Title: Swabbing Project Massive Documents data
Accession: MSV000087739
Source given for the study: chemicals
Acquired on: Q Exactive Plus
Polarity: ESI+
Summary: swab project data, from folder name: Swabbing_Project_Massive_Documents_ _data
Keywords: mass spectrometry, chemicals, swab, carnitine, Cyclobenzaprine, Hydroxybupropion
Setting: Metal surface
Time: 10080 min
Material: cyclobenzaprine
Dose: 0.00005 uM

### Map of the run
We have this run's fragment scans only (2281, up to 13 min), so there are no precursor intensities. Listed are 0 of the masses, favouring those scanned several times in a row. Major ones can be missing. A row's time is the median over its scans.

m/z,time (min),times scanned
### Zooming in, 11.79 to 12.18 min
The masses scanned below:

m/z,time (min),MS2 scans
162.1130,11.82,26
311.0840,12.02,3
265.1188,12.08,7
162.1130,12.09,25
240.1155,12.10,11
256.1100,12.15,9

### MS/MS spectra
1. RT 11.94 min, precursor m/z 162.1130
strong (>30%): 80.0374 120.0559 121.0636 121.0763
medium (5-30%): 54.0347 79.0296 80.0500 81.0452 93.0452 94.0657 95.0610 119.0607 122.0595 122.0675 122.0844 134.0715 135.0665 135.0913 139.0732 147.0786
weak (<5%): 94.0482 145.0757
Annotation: Ion formula C7H16NO3+; adduct and structure open. A better scan would help confirm this. Much of the strong signal is not assigned to this ion.

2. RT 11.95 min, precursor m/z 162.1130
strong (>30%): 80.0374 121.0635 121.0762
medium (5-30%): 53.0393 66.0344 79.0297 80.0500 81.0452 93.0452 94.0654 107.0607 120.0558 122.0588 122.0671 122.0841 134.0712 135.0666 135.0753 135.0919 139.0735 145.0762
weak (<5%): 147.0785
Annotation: Ion formula C7H16NO3+; adduct and structure open. A better scan would help confirm this. Much of the strong signal is not assigned to this ion.

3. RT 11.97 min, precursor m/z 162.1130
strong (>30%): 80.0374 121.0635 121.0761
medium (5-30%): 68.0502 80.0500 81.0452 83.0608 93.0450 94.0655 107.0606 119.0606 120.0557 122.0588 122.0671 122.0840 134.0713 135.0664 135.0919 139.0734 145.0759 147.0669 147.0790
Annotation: Ion formula C7H16NO3+; adduct and structure open. A better scan would help confirm this. Much of the strong signal is not assigned to this ion.

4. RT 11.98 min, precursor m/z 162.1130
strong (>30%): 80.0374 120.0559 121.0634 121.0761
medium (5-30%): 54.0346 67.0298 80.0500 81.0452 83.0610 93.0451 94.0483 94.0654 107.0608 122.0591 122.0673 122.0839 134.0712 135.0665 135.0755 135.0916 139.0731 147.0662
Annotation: Ion formula C7H16NO3+; adduct and structure open. A better scan would help confirm this. Much of the strong signal is not assigned to this ion.

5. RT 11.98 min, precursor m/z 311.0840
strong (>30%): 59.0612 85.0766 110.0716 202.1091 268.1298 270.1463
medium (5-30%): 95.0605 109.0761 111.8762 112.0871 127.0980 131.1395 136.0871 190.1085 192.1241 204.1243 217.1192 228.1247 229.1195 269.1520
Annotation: By mass alone: 109.0761 C6H9N2+, 95.0605 C5H7N2+, 85.0766 C4H9N2+, 59.0612 C2H7N2+.

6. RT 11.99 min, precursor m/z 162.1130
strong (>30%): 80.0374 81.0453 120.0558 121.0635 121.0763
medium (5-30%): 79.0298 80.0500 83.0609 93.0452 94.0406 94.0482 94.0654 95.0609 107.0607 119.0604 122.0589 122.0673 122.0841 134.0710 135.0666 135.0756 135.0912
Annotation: Ion formula C7H16NO3+; adduct and structure open. A better scan would help confirm this. Much of the strong signal is not assigned to this ion.

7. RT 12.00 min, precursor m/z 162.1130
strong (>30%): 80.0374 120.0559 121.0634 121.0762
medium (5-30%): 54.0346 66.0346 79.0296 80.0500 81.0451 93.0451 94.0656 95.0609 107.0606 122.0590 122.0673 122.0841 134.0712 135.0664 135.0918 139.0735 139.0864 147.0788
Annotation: Ion formula C7H16NO3+; adduct and structure open. A better scan would help confirm this. Much of the strong signal is not assigned to this ion.

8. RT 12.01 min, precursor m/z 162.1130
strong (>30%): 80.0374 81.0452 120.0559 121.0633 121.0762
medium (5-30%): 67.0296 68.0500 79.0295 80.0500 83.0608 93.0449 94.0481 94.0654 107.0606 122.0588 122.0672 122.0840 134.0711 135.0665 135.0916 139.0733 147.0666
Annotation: Ion formula C7H16NO3+; adduct and structure open. A better scan would help confirm this. Much of the strong signal is not assigned to this ion.

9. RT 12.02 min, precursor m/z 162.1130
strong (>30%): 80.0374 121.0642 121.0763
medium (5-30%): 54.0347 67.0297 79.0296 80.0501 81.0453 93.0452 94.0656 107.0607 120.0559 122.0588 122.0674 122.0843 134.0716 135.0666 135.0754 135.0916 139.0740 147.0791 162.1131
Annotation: Ion formula C7H16NO3+; adduct and structure open. A better scan would help confirm this. Much of the strong signal is not assigned to this ion.

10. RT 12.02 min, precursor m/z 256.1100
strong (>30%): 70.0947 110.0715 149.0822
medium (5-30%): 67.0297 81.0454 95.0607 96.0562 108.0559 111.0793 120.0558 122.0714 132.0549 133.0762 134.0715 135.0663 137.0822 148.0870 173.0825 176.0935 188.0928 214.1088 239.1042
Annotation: Likely inorganic or metal-containing ion. A better scan would help confirm this. Confidence 0.78.

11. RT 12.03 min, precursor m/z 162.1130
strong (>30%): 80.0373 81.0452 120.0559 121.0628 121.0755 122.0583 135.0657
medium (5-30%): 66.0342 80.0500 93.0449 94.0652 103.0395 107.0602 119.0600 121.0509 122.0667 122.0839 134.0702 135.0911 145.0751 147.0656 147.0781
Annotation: Ion formula C7H16NO3+; adduct and structure open. A better scan would help confirm this. Much of the strong signal is not assigned to this ion.

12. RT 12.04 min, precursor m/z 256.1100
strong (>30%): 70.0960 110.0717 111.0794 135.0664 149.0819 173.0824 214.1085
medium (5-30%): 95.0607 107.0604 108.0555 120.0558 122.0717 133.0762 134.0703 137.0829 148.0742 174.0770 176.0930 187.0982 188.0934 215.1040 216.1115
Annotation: Reads as magnesium adduct ion (MgC18H16+). Confidence 0.51.

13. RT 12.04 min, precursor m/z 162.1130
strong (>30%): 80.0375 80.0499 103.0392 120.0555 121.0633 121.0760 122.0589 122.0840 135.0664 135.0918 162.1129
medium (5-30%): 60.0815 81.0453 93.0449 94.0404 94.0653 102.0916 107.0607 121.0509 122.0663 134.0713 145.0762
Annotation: Ion formula C7H16NO3+; adduct and structure open.

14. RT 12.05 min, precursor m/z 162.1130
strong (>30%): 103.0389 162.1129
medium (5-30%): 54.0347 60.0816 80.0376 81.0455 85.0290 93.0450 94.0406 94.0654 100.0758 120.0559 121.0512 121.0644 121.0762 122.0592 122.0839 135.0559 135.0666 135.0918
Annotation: Ion formula C7H16NO3+; adduct and structure open.

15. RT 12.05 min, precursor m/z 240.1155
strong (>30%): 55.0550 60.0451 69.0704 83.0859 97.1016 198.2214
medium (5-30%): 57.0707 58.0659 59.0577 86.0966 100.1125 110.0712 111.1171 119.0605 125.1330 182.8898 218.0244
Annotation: Likely formula C13H18ClNO ([M+H]+, ion C13H19ClNO+). A better scan would help confirm this. Confidence 0.73.
Peak assignments: 55.0550 C4H7+ (loss of C9H12ClNO); 57.0707 C4H9+ (loss of C9H10ClNO); 58.0659 C3H8N+ (loss of C10H11ClO); 60.0451 C2H6NO+ (loss of C11H13Cl); 69.0704 C5H9+ (loss of C8H10ClNO); 83.0859 C6H11+ (loss of C7H8ClNO); 86.0966 C5H12N+ (loss of C8H7ClO); 97.1016 C7H13+ (loss of C6H6ClNO); 100.1125 C6H14N+ (loss of C7H5ClO); 111.1171 C8H15+ (loss of C5H4ClNO); 125.1330 C9H17+ (loss of C4H2ClNO)

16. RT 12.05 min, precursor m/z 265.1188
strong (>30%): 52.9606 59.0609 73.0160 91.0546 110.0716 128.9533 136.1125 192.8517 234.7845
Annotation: Tentative composition C13H17N2O4+. A better scan would help confirm this. Confidence 0.85.
Peak assignments: 59.0609 C2H7N2+; 91.0546 C7H7+ (loss of C6H10N2O4); 136.1125 C9H14N+ (loss of C4H3NO4)

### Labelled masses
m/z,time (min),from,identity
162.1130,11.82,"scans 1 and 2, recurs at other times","probably C7H16NO3+ (the spectrum may be mixed) (perhaps background, or a peak's tail)"
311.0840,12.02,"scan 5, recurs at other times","unlabelled (perhaps background, or a peak's tail)"
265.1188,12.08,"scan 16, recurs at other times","tentatively C13H17N2O4+ (perhaps background, or a peak's tail)"
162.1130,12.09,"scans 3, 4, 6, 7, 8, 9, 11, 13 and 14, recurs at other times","probably C7H16NO3+ (the spectrum may be mixed) (perhaps background, or a peak's tail)"
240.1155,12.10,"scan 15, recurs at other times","probably C13H18ClNO [M+H]+ (perhaps background, or a peak's tail)"
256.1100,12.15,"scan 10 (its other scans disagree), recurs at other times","probably an inorganic or metal-containing ion (perhaps background, or a peak's tail)"